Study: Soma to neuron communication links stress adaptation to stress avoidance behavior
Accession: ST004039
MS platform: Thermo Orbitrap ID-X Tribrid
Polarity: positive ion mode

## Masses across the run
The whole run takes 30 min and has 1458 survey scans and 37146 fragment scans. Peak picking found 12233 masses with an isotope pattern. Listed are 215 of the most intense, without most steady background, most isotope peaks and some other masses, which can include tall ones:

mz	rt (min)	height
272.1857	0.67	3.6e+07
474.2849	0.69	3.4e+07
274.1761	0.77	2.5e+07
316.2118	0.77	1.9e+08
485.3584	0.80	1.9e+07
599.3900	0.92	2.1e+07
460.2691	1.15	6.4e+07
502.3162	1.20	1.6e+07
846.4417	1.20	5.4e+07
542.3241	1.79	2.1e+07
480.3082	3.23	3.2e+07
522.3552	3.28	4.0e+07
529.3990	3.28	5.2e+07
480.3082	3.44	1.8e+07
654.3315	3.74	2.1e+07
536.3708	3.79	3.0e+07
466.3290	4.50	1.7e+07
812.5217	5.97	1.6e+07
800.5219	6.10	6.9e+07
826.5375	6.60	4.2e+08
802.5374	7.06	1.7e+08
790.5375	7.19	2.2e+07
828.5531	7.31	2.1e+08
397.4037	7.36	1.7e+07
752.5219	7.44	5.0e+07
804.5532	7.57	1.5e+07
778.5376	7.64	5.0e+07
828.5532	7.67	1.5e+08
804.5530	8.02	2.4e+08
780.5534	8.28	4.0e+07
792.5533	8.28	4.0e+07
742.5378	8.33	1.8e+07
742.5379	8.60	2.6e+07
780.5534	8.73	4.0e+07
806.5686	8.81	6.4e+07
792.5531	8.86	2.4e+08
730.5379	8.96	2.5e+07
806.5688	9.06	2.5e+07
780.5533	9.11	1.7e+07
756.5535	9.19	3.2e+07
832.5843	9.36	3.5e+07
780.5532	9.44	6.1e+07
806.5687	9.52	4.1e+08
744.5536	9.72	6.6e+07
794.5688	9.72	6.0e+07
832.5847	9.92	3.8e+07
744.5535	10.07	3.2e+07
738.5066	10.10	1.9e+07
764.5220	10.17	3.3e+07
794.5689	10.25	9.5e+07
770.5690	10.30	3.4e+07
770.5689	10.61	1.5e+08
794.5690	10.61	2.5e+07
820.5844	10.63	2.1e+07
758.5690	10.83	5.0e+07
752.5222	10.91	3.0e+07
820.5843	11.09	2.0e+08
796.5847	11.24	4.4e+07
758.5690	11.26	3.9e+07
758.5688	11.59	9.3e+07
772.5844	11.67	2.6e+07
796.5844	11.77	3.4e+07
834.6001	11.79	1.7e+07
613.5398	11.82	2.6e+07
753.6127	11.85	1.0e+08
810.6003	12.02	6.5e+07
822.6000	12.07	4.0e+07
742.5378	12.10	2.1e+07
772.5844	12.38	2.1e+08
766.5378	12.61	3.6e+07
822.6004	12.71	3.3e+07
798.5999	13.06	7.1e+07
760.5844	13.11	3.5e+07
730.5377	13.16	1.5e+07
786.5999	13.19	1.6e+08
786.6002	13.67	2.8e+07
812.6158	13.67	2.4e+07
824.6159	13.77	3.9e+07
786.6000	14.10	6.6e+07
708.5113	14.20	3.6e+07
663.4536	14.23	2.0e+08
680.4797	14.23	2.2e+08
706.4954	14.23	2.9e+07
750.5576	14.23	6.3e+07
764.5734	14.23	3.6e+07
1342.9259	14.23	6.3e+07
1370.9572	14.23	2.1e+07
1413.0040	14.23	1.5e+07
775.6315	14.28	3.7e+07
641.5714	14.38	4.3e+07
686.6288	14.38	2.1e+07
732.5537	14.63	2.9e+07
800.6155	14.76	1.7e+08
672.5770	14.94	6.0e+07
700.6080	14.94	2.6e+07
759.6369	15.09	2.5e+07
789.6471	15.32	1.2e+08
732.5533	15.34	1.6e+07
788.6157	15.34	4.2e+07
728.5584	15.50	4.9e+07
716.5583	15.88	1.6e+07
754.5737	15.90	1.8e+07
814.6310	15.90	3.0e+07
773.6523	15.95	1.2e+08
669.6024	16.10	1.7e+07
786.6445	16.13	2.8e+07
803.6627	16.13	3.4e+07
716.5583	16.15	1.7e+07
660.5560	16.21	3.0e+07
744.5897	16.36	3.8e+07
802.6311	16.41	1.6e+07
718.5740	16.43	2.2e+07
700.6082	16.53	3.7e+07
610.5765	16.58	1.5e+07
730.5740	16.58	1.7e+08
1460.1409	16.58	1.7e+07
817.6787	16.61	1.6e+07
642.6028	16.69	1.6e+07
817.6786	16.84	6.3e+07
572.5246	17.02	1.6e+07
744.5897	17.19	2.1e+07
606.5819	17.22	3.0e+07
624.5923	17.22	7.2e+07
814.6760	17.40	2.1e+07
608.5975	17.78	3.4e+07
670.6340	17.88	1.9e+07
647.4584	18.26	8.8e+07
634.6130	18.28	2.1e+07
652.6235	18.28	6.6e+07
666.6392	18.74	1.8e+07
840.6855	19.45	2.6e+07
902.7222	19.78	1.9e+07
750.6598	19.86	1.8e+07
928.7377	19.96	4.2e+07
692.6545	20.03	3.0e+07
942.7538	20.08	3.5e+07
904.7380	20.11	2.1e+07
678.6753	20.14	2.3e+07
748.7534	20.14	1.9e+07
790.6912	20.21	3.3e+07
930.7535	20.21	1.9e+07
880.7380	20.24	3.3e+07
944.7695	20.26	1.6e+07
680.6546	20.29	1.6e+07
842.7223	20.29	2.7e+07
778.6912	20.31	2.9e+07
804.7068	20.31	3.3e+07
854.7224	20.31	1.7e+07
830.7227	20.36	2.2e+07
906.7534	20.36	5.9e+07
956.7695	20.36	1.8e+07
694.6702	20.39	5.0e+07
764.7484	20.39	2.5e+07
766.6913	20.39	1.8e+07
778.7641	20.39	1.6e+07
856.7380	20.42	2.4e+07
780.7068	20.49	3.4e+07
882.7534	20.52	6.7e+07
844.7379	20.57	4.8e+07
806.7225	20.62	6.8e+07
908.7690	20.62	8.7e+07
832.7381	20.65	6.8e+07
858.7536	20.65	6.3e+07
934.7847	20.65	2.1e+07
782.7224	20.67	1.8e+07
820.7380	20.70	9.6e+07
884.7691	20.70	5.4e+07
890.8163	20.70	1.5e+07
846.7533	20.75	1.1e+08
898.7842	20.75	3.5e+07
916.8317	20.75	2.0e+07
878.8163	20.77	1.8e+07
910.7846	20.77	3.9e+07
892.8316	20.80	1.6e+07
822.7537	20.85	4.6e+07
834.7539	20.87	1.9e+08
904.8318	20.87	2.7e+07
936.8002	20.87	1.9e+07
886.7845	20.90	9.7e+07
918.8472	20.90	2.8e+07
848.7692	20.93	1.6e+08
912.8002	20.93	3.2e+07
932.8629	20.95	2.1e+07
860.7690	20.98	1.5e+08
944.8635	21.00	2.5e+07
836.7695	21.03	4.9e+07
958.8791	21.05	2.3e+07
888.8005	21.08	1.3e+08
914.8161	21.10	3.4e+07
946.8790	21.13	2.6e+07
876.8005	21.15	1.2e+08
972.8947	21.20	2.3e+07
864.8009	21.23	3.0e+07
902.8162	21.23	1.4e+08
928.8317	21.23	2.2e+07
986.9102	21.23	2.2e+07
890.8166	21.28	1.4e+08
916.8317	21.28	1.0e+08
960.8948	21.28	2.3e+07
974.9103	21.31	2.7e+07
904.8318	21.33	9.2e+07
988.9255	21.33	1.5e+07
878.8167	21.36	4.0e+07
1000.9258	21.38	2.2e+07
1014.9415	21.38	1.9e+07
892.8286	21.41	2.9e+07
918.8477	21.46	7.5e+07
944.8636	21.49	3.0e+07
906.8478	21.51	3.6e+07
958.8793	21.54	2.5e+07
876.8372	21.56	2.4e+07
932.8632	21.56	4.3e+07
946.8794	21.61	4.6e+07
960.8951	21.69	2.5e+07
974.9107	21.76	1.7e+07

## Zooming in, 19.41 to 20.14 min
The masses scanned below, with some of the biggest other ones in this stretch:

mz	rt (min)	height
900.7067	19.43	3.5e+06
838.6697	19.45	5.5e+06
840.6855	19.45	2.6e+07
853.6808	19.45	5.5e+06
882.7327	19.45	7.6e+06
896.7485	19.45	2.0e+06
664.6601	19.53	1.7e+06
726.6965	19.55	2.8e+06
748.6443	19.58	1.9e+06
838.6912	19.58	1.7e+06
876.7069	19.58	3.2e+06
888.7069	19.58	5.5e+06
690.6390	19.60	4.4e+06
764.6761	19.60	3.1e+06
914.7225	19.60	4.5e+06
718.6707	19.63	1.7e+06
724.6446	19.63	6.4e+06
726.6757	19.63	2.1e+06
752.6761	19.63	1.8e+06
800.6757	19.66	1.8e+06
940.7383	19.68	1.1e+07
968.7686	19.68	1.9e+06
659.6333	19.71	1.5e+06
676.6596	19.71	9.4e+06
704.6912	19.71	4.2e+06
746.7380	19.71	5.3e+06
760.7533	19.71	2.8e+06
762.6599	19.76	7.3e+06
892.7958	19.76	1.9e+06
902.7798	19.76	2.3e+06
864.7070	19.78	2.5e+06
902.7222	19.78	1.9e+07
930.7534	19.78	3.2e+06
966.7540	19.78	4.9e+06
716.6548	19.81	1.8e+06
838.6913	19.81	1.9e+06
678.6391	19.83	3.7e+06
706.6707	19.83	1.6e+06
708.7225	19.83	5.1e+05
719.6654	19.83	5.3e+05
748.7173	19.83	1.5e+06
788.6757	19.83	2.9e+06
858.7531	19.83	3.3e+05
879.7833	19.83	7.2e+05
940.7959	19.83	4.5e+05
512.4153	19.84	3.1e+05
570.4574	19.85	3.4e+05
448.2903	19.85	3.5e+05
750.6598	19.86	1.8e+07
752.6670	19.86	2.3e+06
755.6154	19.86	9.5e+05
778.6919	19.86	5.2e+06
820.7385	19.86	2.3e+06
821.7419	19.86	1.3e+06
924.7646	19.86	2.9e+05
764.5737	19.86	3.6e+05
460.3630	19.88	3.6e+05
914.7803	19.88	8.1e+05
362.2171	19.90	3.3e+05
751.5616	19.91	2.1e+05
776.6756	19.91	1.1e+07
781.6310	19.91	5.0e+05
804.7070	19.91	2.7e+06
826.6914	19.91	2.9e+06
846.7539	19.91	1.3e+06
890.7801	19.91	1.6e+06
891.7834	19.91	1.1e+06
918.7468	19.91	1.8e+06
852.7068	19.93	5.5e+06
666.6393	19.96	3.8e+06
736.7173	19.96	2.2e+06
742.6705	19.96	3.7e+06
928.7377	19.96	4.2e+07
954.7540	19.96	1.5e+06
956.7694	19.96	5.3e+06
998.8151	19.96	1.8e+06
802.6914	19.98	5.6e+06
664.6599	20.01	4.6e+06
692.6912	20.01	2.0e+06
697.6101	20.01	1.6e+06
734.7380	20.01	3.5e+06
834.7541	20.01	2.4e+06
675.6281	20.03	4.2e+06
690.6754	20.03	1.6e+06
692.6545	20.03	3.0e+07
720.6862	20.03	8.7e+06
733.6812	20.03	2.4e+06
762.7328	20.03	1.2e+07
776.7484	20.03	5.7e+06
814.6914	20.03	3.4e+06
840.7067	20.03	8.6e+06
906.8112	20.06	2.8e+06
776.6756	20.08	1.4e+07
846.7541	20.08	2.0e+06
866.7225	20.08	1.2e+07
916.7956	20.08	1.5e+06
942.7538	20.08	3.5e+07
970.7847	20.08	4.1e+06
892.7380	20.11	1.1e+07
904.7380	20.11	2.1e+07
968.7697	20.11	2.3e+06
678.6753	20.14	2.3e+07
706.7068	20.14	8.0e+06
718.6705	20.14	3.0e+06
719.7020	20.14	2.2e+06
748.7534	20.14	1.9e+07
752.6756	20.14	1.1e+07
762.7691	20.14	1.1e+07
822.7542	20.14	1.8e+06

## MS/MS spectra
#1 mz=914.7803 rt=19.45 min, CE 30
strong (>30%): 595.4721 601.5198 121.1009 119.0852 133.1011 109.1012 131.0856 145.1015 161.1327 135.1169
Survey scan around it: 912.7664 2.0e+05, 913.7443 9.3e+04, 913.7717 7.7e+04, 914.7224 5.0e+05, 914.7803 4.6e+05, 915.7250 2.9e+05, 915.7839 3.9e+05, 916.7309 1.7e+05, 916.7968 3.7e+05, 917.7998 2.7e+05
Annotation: Composition C57H104NO7+; not identified further. Class: Glycerolipids. The spectrum may be mixed.
Peak formulas, by exact mass: 161.1327 C12H17+; 145.1015 C11H13+; 135.1169 C10H15+; 133.1011 C10H13+; 131.0856 C10H11+; 121.1009 C9H13+; 119.0852 C9H11+; 109.1012 C8H13+

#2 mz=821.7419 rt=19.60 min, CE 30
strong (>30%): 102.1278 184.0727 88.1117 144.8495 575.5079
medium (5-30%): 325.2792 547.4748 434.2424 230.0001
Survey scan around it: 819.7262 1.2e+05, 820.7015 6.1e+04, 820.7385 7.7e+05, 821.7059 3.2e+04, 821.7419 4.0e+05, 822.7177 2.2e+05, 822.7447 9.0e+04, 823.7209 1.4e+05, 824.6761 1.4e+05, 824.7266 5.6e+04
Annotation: Small ions: 102.1278 C6H16N+, 88.1117 C5H14N+.

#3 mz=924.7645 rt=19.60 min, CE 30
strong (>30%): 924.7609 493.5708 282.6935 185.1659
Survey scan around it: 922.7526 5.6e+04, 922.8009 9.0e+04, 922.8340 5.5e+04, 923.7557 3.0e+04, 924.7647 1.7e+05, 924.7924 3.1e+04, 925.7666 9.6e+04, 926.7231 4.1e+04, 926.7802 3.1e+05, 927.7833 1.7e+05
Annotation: Best ion formula, uncertain: C56H103NNaO7+. This ion alone may not settle the call.

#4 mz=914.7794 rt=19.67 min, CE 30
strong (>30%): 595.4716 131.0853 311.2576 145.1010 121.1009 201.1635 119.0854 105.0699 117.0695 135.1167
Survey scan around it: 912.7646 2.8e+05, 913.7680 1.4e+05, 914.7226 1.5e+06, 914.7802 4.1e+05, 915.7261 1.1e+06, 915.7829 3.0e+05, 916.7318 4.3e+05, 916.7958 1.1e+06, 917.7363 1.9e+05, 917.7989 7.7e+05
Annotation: Best ion formula, uncertain: C57H104NO7+. Class: Glycerolipids. A better scan would help confirm this. The spectrum may be mixed.
Peak formulas, by exact mass: 311.2576 C19H35O3+; 201.1635 C15H21+; 145.1010 C11H13+; 135.1167 C10H15+; 131.0853 C10H11+; 121.1009 C9H13+; 119.0854 C9H11+; 117.0695 C9H9+; 105.0699 C8H9+

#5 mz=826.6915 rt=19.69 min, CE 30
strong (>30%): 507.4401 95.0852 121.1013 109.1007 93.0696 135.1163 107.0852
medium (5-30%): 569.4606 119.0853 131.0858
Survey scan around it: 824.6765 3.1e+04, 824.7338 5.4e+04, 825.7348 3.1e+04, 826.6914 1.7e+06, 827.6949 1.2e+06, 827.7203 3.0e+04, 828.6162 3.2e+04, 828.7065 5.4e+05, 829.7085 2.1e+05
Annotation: C52H92NO6+; most likely C52H88O6 as [M+NH4]+. No structure assigned. Class: Glycerolipids.
Peak formulas, by exact mass: 507.4401 C32H59O4+; 135.1163 C10H15+; 131.0858 C10H11+; 121.1013 C9H13+; 119.0853 C9H11+; 109.1007 C8H13+; 107.0852 C8H11+; 95.0852 C7H11+; 93.0696 C7H9+

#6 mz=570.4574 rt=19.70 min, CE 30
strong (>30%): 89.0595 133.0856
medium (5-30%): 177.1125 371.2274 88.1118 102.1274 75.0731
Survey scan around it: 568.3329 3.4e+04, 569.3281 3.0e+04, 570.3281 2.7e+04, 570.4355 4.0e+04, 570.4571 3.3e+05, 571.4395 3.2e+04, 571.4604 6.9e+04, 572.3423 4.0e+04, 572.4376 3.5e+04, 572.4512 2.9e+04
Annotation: C29H64NO9+; most likely C29H60O9 as [M+NH4]+. No structure assigned. Class: Organooxygen compounds.
Peak formulas, by exact mass: 371.2274 C16H35O9+; 177.1125 C8H17O4+; 133.0856 C6H13O3+; 89.0595 C4H9O2+
Ranked candidates for C29H60O9 [M+NH4]+: CCCCCCCCCCCC(C)OCCOCCOCCOCCOCCOCCOCCOCCO: 26%; CCCCCCCCCCCCCOCCOCCOCCOCCOCCOCCOCCOCCO: 14%; CCCCCCCCCCC(CC)OCCOCCOCCOCCOCCOCCOCCOCCO (in silico): 4%; CCCCCCC(CCCCCC)OCCOCCOCCOCCOCCOCCOCCOCCO (in silico): 3%; none of these: 53%

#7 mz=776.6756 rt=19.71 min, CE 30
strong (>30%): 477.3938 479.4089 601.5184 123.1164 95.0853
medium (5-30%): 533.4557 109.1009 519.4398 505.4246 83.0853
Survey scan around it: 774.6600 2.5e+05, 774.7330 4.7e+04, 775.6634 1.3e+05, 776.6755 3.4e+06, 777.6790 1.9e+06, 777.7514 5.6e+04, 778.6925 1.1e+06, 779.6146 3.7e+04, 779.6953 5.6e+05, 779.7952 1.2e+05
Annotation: Level 3: TG 45:3 | C48H86O6 | [M+NH4]+.
Peak formulas, by exact mass: 601.5184 C39H69O4+; 533.4557 C34H61O4+; 519.4398 C33H59O4+; 505.4246 C32H57O4+; 479.4089 C30H55O4+; 477.3938 C30H53O4+; 123.1164 C9H15+; 109.1009 C8H13+; 95.0853 C7H11+; 83.0853 C6H11+

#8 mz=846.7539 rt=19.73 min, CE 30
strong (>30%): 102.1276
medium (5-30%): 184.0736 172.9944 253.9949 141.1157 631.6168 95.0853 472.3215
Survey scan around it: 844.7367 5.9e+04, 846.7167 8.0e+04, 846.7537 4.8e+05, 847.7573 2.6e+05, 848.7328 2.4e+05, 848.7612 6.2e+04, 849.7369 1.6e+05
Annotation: Best ion formula, uncertain: C53H100NO6+. A better scan would help confirm this.
Peak formulas, by exact mass: 172.9944 C5H3NO6+•; 95.0853 C7H11+

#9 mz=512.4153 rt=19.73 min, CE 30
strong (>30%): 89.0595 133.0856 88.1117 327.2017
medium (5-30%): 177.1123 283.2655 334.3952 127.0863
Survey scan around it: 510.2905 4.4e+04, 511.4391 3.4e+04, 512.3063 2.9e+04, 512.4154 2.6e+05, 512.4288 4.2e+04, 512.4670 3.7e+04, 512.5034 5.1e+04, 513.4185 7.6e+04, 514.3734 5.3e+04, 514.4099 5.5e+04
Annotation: Composition C26H58NO8+; not identified further. Class: Organooxygen compounds.
Peak formulas, by exact mass: 177.1123 C8H17O4+; 133.0856 C6H13O3+; 89.0595 C4H9O2+

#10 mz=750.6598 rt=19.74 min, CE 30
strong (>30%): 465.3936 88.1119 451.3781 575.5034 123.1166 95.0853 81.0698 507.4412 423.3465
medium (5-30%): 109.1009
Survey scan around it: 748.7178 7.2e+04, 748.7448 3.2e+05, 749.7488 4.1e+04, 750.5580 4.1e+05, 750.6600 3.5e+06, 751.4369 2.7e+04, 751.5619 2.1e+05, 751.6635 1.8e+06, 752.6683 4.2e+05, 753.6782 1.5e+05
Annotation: Composition C46H88NO6+; not identified further. Class: Glycerolipids.
Peak formulas, by exact mass: 575.5034 C37H67O4+; 507.4412 C32H59O4+; 465.3936 C29H53O4+; 451.3781 C28H51O4+; 423.3465 C26H47O4+; 123.1166 C9H15+; 109.1009 C8H13+; 95.0853 C7H11+; 81.0698 C6H9+

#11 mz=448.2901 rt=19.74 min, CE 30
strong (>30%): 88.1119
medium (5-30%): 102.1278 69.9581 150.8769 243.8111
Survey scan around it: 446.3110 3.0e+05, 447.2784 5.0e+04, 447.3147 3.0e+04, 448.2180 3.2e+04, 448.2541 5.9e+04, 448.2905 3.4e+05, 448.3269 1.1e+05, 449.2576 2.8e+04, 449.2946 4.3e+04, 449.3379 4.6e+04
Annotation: Small ions: 102.1278 C6H16N+, 88.1119 C5H14N+. Candidate ion formulas, none certain: C22H42NO8+ 0.64.

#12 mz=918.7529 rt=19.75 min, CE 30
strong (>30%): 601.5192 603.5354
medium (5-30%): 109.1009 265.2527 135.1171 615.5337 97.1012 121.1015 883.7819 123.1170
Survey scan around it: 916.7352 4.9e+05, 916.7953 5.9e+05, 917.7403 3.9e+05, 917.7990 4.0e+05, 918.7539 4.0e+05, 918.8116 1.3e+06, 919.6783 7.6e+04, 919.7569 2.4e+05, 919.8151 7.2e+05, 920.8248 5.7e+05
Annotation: Best ion formula, uncertain: C59H100NO6+. The spectrum may be mixed.
Peak formulas, by exact mass: 615.5337 C40H71O4+; 603.5354 C42H69NO+•; 601.5192 C39H69O4+; 265.2527 C18H33O+; 135.1171 C10H15+; 123.1170 C9H15+; 121.1015 C9H13+; 109.1009 C8H13+; 97.1012 C7H13+

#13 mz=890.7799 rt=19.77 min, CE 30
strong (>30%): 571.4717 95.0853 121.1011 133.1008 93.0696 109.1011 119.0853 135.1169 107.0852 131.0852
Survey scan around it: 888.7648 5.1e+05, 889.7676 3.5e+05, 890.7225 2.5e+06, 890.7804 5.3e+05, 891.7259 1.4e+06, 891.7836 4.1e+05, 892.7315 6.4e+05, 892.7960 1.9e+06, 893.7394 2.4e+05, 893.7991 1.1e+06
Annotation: Best ion formula, uncertain: C55H104NO7+. The spectrum may be mixed.
Peak formulas, by exact mass: 135.1169 C10H15+; 133.1008 C10H13+; 131.0852 C10H11+; 121.1011 C9H13+; 119.0853 C9H11+; 109.1011 C8H13+; 107.0852 C8H11+; 95.0853 C7H11+; 93.0696 C7H9+

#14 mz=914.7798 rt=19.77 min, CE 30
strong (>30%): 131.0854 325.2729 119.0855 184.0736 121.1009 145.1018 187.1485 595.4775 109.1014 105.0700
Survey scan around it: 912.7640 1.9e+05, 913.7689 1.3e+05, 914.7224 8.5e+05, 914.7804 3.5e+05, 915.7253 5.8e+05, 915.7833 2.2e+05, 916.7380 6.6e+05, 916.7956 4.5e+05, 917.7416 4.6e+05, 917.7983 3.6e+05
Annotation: Small ions: 131.0854 C10H11+, 121.1009 C9H13+, 119.0855 C9H11+, 109.1014 C8H13+, 105.0700 C8H9+. The spectrum may be mixed.

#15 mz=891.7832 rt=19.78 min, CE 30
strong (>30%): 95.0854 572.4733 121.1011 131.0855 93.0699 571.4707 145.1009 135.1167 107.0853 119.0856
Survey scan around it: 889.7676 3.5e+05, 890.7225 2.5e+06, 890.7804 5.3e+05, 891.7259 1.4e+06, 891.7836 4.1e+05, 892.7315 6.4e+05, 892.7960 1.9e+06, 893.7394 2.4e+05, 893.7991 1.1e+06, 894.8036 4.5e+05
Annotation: Small ions: 145.1009 C11H13+, 135.1167 C10H15+, 131.0855 C10H11+, 121.1011 C9H13+, 119.0856 C9H11+, 107.0853 C8H11+, 95.0854 C7H11+, 93.0699 C7H9+. The spectrum may be mixed.

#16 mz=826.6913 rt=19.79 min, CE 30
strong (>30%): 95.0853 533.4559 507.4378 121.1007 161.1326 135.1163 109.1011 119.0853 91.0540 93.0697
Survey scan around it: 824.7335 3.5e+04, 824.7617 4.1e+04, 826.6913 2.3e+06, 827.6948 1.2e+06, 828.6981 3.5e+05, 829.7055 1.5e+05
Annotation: Composition C52H92NO6+; not identified further. Class: Glycerolipids.
Peak formulas, by exact mass: 533.4559 C34H61O4+; 161.1326 C12H17+; 135.1163 C10H15+; 121.1007 C9H13+; 119.0853 C9H11+; 109.1011 C8H13+; 95.0853 C7H11+; 93.0697 C7H9+; 91.0540 C7H7+

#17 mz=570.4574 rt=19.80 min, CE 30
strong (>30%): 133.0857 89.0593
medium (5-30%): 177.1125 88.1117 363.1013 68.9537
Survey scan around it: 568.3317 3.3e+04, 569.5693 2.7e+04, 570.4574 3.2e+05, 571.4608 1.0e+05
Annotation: C29H64NO9+; most likely C29H60O9 as [M+NH4]+. No structure assigned. Class: Organooxygen compounds.
Peak formulas, by exact mass: 177.1125 C8H17O4+; 133.0857 C6H13O3+; 89.0593 C4H9O2+
Ranked candidates for C29H60O9 [M+NH4]+: CCCCCCCCCCCC(C)OCCOCCOCCOCCOCCOCCOCCOCCO: 26%; CCCCCCCCCCCCCOCCOCCOCCOCCOCCOCCOCCOCCO: 14%; CCCCCCCCCCC(CC)OCCOCCOCCOCCOCCOCCOCCOCCO (in silico): 4%; CCCCCCC(CCCCCC)OCCOCCOCCOCCOCCOCCOCCOCCO (in silico): 3%; none of these: 53%

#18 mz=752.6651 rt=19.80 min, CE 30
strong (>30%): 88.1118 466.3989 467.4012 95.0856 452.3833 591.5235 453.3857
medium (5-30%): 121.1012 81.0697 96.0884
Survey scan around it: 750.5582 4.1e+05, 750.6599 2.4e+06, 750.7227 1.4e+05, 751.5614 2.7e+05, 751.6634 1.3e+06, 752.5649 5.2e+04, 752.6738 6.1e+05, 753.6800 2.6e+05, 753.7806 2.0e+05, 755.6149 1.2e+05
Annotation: Small ions: 121.1012 C9H13+, 95.0856 C7H11+, 88.1118 C5H14N+, 81.0697 C6H9+.

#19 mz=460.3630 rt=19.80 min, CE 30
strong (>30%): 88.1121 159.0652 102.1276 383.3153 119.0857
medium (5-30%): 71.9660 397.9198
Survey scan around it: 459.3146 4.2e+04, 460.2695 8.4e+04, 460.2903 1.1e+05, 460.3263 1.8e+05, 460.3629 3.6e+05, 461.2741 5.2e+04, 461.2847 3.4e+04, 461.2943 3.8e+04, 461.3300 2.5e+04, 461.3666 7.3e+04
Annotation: Composition C25H50NO6+; not identified further.
Peak formulas, by exact mass: 383.3153 C23H43O4+ loss of C2H7NO2; 159.0652 C7H11O4+; 119.0857 C9H11+

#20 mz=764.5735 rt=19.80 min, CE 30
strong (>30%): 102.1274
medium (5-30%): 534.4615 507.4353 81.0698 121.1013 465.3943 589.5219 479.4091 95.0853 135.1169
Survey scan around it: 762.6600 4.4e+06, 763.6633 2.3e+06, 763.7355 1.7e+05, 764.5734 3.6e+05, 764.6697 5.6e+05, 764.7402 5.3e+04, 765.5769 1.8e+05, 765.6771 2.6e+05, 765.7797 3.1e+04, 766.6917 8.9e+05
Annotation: Small ions: 135.1169 C10H15+, 121.1013 C9H13+, 102.1274 C6H16N+, 95.0853 C7H11+, 81.0698 C6H9+. The spectrum may be mixed.

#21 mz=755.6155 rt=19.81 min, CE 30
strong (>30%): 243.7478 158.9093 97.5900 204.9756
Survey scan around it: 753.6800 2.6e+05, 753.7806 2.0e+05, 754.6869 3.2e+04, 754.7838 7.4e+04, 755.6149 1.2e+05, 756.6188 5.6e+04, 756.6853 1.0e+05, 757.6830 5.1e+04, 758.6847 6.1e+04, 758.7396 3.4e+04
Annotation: Composition C46H84NaO6+; not identified further. A better scan would help confirm this. Some main peaks are unassigned, so the spectrum may be mixed.

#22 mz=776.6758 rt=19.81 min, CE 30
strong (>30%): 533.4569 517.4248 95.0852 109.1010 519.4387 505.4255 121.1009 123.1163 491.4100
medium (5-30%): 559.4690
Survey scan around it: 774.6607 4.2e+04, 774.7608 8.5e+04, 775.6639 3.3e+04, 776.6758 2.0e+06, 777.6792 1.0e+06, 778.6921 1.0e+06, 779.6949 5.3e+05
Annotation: Level 3: TG 45:3 | C48H86O6 | [M+NH4]+. Only the total of carbons and double bonds is known.
Peak formulas, by exact mass: 533.4569 C34H61O4+; 519.4387 C33H59O4+; 517.4248 C33H57O4+; 505.4255 C32H57O4+; 123.1163 C9H15+; 121.1009 C9H13+; 109.1010 C8H13+; 95.0852 C7H11+

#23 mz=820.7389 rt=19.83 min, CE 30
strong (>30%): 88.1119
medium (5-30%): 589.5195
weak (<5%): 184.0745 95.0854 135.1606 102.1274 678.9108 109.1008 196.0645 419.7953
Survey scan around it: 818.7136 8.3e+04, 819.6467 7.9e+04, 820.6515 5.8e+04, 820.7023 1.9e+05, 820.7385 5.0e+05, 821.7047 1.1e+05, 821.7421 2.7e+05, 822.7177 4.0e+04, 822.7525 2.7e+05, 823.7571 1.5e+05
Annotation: Composition C51H98NO6+; not identified further. Class: Glycerolipids.
Peak formulas, by exact mass: 589.5195 C38H69O4+

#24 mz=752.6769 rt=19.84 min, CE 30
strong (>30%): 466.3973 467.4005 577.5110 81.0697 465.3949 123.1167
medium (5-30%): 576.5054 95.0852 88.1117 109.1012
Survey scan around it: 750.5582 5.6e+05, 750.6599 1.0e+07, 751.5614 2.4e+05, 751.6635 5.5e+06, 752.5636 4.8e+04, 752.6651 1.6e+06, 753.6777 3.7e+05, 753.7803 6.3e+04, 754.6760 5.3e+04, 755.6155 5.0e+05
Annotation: Best ion formula, uncertain: C46H90NO6+. A better scan would help confirm this.

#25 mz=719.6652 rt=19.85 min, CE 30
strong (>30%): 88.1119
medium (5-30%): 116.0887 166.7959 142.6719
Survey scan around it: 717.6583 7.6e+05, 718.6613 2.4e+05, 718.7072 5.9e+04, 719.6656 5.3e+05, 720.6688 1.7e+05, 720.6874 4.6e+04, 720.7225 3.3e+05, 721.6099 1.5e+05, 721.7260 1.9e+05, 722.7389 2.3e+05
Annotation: Best ion formula, uncertain: C45H87N2O4+. This ion alone may not settle the call.
Peak formulas, by exact mass: 88.1119 C5H14N+

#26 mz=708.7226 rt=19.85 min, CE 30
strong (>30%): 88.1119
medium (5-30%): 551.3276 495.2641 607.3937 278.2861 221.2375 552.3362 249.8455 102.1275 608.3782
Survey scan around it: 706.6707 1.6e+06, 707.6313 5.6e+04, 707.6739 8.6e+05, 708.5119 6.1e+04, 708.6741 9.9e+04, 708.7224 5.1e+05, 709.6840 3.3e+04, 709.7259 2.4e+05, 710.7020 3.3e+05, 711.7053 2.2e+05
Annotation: Small ions: 102.1275 C6H16N+, 88.1119 C5H14N+. Candidate ion formulas, none certain: C46H94NO3+ 0.37.

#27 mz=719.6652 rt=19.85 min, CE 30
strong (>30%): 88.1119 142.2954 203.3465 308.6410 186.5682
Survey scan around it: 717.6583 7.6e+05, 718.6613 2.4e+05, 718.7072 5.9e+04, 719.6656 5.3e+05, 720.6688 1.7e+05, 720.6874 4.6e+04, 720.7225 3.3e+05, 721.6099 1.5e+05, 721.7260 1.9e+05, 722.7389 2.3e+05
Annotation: Best ion formula, uncertain: C45H87N2O4+. This ion alone may not settle the call. Some main peaks are unassigned, so the spectrum may be mixed.

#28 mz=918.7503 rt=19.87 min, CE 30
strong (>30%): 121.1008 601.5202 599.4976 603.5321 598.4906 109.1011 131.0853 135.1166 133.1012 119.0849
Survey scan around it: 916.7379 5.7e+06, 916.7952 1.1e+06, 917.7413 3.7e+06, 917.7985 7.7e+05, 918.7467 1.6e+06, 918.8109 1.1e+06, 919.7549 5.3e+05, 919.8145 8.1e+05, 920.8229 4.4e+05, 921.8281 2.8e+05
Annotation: Best ion formula, uncertain: C57H101NNaO6+. This ion alone may not settle the call.
Peak formulas, by exact mass: 598.4906 C37H67NaO4+•; 135.1166 C10H15+; 133.1012 C10H13+; 131.0853 C10H11+; 121.1008 C9H13+; 119.0849 C9H11+; 109.1011 C8H13+

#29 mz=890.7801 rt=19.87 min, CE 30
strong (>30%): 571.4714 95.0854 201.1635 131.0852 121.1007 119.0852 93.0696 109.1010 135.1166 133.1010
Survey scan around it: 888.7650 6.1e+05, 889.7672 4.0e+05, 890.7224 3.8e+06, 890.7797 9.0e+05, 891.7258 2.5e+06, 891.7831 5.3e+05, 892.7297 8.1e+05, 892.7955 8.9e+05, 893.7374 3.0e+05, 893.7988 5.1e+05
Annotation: Best ion formula, uncertain: C55H104NO7+. The spectrum may be mixed.
Peak formulas, by exact mass: 201.1635 C15H21+; 135.1166 C10H15+; 133.1010 C10H13+; 131.0852 C10H11+; 121.1007 C9H13+; 119.0852 C9H11+; 109.1010 C8H13+; 95.0854 C7H11+; 93.0696 C7H9+

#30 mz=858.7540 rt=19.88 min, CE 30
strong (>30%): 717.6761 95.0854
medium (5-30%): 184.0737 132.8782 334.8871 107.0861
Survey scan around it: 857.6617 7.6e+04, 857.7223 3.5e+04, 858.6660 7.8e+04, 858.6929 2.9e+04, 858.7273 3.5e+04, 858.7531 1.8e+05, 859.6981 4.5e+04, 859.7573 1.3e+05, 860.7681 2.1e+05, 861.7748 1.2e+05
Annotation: Best ion formula, uncertain: C54H100NO6+.
Peak formulas, by exact mass: 717.6761 C47H89O4+; 107.0861 C8H11+; 95.0854 C7H11+

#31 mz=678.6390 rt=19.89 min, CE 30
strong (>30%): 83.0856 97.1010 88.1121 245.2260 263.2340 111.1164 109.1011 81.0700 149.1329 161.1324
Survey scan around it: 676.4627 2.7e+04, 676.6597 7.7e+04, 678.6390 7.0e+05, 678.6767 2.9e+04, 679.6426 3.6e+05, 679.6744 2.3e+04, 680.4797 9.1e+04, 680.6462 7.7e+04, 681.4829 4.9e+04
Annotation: Best ion formula, uncertain: C43H84NO4+. A better scan would help confirm this.
Peak formulas, by exact mass: 245.2260 C18H29+; 161.1324 C12H17+; 149.1329 C11H17+; 111.1164 C8H15+; 109.1011 C8H13+; 97.1010 C7H13+; 83.0856 C6H11+; 81.0700 C6H9+

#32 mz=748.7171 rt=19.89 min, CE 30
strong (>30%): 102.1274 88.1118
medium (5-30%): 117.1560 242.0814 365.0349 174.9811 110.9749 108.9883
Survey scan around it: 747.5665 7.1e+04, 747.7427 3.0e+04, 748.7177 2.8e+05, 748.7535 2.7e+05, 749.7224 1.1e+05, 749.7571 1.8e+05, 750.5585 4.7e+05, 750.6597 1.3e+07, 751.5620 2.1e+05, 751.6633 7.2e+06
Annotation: Small ions: 102.1274 C6H16N+, 88.1118 C5H14N+. Candidate ion formulas, none certain: C48H94NO4+ 0.63.

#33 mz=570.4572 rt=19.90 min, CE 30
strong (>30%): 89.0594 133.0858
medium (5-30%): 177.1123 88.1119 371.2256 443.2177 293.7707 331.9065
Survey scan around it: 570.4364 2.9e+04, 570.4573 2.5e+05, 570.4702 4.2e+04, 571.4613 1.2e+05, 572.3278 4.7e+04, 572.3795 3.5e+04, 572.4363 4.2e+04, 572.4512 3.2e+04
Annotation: C29H64NO9+; most likely C29H60O9 as [M+NH4]+. No structure assigned. Class: Organooxygen compounds.
Peak formulas, by exact mass: 177.1123 C8H17O4+; 133.0858 C6H13O3+; 89.0594 C4H9O2+
Ranked candidates for C29H60O9 [M+NH4]+: CCCCCCCCCCCC(C)OCCOCCOCCOCCOCCOCCOCCOCCO: 26%; CCCCCCCCCCCCCOCCOCCOCCOCCOCCOCCOCCOCCO: 14%; CCCCCCCCCCC(CC)OCCOCCOCCOCCOCCOCCOCCOCCO (in silico): 4%; CCCCCCC(CCCCCC)OCCOCCOCCOCCOCCOCCOCCOCCO (in silico): 3%; none of these: 53%

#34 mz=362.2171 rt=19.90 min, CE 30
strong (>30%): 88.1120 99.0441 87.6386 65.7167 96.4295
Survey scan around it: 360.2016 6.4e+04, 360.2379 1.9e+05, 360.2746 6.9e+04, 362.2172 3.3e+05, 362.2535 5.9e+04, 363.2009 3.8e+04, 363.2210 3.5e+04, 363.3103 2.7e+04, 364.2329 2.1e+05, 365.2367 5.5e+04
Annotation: Best ion formula, uncertain: C17H32NO7+. A better scan would help confirm this.
Peak formulas, by exact mass: 99.0441 C5H7O2+; 88.1120 C5H14N+

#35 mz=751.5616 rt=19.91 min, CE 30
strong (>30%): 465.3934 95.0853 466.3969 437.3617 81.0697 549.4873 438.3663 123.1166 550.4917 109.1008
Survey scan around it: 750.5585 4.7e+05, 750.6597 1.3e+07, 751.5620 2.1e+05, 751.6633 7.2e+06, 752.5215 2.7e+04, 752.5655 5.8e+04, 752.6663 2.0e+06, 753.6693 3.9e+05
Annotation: Small ions: 123.1166 C9H15+, 109.1008 C8H13+, 95.0853 C7H11+, 81.0697 C6H9+. The spectrum may be mixed.

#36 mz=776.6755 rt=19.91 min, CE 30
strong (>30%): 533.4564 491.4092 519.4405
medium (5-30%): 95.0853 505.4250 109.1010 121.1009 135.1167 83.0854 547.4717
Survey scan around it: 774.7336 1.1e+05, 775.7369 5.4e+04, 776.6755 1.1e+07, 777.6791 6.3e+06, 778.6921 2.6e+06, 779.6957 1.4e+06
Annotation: Level 3: TG 45:3 | C48H86O6 | [M+NH4]+. Sum composition; the individual chains are not resolved.
Peak formulas, by exact mass: 547.4717 C35H63O4+; 533.4564 C34H61O4+; 519.4405 C33H59O4+; 505.4250 C32H57O4+; 491.4092 C31H55O4+; 135.1167 C10H15+; 121.1009 C9H13+; 109.1010 C8H13+; 95.0853 C7H11+; 83.0854 C6H11+

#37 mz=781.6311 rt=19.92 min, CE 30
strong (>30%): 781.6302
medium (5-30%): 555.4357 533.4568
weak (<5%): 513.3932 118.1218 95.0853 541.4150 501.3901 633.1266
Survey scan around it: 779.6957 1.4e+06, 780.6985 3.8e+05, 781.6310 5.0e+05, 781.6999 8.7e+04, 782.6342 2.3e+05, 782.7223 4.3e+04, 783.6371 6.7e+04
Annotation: This mass peaks at the same time as that of scan 7, and the two masses fit one molecule, C48H86O6, as [M+NH4]+ there and [M+Na]+ here. The ion is then C48H86NaO6+.
Peak formulas, by exact mass: 781.6302 C48H86NaO6+ (precursor); 555.4357 C34H60NaO4+; 533.4568 C34H61O4+; 513.3932 C33H53O4+; 501.3901 C30H54NaO4+; 95.0853 C7H11+

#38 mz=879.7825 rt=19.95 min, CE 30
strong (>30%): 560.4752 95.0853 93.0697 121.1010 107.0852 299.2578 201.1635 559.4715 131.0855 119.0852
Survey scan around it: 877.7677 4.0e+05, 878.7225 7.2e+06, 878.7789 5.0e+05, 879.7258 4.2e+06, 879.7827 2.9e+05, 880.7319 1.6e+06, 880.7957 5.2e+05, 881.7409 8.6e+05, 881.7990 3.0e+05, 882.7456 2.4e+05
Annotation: Composition C54H104NO7+; not identified further. Class: Glycerolipids. What was isolated is the M+1 isotope of that ion. The spectrum may be mixed.

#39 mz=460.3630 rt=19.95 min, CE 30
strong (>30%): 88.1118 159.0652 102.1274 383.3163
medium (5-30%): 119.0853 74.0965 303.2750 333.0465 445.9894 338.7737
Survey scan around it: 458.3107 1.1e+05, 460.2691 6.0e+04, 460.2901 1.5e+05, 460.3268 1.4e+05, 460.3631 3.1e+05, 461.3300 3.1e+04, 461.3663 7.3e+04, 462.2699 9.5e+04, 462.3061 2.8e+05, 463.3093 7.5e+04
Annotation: Composition C25H50NO6+; not identified further.
Peak formulas, by exact mass: 159.0652 C7H11O4+; 119.0853 C9H11+

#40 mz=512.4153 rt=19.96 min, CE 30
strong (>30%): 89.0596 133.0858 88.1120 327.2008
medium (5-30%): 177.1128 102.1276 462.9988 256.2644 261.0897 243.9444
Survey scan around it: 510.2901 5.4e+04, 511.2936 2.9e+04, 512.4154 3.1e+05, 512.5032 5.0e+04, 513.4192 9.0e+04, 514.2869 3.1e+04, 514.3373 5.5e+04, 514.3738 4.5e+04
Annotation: Composition C26H58NO8+; not identified further. Class: Organooxygen compounds.
Peak formulas, by exact mass: 327.2008 C14H31O8+; 177.1128 C8H17O4+; 133.0858 C6H13O3+; 89.0596 C4H9O2+

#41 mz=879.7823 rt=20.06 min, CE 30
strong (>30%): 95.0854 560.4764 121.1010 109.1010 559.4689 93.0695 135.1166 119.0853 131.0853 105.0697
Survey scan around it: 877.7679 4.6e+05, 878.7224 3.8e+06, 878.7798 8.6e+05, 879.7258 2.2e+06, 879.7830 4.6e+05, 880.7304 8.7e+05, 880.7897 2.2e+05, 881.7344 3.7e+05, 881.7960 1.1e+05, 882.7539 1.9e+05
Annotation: Best ion formula, uncertain: C54H104NO7+. The spectrum may be mixed.

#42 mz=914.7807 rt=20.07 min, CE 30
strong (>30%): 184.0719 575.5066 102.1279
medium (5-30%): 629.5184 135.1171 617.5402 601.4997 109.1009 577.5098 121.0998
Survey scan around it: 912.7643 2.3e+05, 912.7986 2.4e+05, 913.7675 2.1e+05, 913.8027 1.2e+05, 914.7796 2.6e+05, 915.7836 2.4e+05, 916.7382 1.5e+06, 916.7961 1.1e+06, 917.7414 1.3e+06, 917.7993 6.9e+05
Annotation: Small ions: 109.1009 C8H13+, 102.1279 C6H16N+.

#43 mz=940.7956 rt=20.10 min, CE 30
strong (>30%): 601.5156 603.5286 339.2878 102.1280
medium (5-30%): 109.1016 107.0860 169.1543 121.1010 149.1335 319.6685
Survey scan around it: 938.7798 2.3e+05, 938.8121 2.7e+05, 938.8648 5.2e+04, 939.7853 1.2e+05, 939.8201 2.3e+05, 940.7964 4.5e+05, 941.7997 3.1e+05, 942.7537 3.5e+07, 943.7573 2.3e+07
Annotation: Small ions: 121.1010 C9H13+, 102.1280 C6H16N+.

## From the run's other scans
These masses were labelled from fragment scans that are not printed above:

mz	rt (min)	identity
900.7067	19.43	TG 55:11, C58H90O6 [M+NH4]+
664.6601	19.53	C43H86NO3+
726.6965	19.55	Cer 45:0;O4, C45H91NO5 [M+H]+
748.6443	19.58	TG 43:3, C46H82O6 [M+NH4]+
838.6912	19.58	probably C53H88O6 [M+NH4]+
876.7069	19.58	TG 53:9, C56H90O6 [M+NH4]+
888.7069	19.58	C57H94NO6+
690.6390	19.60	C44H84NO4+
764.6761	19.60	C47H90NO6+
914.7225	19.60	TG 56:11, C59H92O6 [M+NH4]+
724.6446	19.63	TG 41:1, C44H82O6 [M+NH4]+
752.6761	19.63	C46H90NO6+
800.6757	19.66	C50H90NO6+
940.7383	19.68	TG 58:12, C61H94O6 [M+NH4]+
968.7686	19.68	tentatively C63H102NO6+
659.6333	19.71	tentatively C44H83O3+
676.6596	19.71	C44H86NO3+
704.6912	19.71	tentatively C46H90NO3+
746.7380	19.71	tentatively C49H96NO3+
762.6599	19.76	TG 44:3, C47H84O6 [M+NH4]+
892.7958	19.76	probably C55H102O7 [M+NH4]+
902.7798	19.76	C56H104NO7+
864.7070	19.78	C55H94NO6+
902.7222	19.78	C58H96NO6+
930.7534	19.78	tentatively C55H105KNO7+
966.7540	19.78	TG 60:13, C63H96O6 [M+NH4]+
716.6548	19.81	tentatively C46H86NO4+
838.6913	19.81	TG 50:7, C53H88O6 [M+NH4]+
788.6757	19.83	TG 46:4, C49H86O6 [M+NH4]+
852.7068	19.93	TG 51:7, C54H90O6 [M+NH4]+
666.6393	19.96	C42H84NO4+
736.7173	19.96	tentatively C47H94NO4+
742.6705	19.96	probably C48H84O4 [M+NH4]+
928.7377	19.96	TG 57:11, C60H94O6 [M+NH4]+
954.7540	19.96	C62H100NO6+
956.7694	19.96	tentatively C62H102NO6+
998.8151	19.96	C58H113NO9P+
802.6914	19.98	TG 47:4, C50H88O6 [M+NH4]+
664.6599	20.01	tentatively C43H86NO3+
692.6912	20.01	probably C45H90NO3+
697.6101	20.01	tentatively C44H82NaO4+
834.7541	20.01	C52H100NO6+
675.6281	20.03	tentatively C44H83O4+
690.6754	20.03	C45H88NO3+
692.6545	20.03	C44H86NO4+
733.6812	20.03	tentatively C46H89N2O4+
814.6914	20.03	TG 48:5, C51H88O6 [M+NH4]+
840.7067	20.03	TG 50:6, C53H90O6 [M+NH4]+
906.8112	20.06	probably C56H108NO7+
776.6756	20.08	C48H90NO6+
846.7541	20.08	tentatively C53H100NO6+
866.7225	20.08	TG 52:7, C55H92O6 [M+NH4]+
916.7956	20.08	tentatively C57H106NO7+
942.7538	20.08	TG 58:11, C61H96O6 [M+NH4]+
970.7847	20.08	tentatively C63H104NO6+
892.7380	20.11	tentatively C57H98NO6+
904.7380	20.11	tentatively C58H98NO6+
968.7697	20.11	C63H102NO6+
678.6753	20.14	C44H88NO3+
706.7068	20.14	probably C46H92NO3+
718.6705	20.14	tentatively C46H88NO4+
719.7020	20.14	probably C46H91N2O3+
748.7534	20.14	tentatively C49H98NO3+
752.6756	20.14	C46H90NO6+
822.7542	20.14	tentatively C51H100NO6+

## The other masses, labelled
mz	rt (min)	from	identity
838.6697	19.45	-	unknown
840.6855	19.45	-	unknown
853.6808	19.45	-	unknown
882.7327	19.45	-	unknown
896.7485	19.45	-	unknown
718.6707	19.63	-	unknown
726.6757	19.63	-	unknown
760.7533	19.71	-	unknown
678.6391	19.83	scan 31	tentatively C43H84NO4+
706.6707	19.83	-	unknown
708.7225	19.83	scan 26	unknown
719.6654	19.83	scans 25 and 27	tentatively C45H87N2O4+
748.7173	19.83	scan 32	unknown
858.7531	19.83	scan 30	tentatively C54H100NO6+
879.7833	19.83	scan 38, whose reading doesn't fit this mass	unknown
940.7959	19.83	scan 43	unknown
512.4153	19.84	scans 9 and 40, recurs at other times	C26H58NO8+ (perhaps background, or a peak's tail)
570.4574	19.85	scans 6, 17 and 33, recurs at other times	probably C29H60O9 [M+NH4]+ (perhaps background, or a peak's tail)
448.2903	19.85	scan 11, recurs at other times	unknown (perhaps background, or a peak's tail)
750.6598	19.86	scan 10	C46H88NO6+
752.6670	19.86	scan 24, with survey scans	probably an isotope peak of 750.6598, and not the ion that its scan alone suggests
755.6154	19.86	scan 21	probably C46H84NaO6+ (the spectrum may be mixed)
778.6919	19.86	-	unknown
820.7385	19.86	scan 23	C51H98NO6+
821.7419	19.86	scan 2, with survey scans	probably an isotope peak of 820.7385
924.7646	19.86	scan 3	tentatively C56H103NNaO7+
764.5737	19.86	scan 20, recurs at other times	unknown (perhaps background, or a peak's tail)
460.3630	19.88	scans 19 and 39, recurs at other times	C25H50NO6+ (perhaps background, or a peak's tail)
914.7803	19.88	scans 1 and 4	C57H104NO7+ (the spectrum may be mixed)
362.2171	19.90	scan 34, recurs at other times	tentatively C17H32NO7+ (perhaps background, or a peak's tail)
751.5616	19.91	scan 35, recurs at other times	unknown (perhaps background, or a peak's tail)
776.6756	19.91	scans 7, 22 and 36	TG 45:3, C48H86O6 [M+NH4]+
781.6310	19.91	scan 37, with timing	probably [M+Na]+ of the molecule that gives 776.6756 (TG 45:3)
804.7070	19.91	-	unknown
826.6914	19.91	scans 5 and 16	probably C52H88O6 [M+NH4]+
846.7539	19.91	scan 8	tentatively C53H100NO6+
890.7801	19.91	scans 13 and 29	tentatively C55H104NO7+ (the spectrum may be mixed)
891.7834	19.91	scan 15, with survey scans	probably an isotope peak of 890.7801
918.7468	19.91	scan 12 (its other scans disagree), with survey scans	probably an isotope peak of 916.7381, and not the ion that its scan alone suggests
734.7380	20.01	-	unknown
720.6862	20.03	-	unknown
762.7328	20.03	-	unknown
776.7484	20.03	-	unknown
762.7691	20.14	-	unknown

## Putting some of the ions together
- At 19.91 min, 2 masses probably come from one molecule, TG 45:3 (C48H86O6): 776.6756 [M+NH4]+ and 781.6310 [M+Na]+.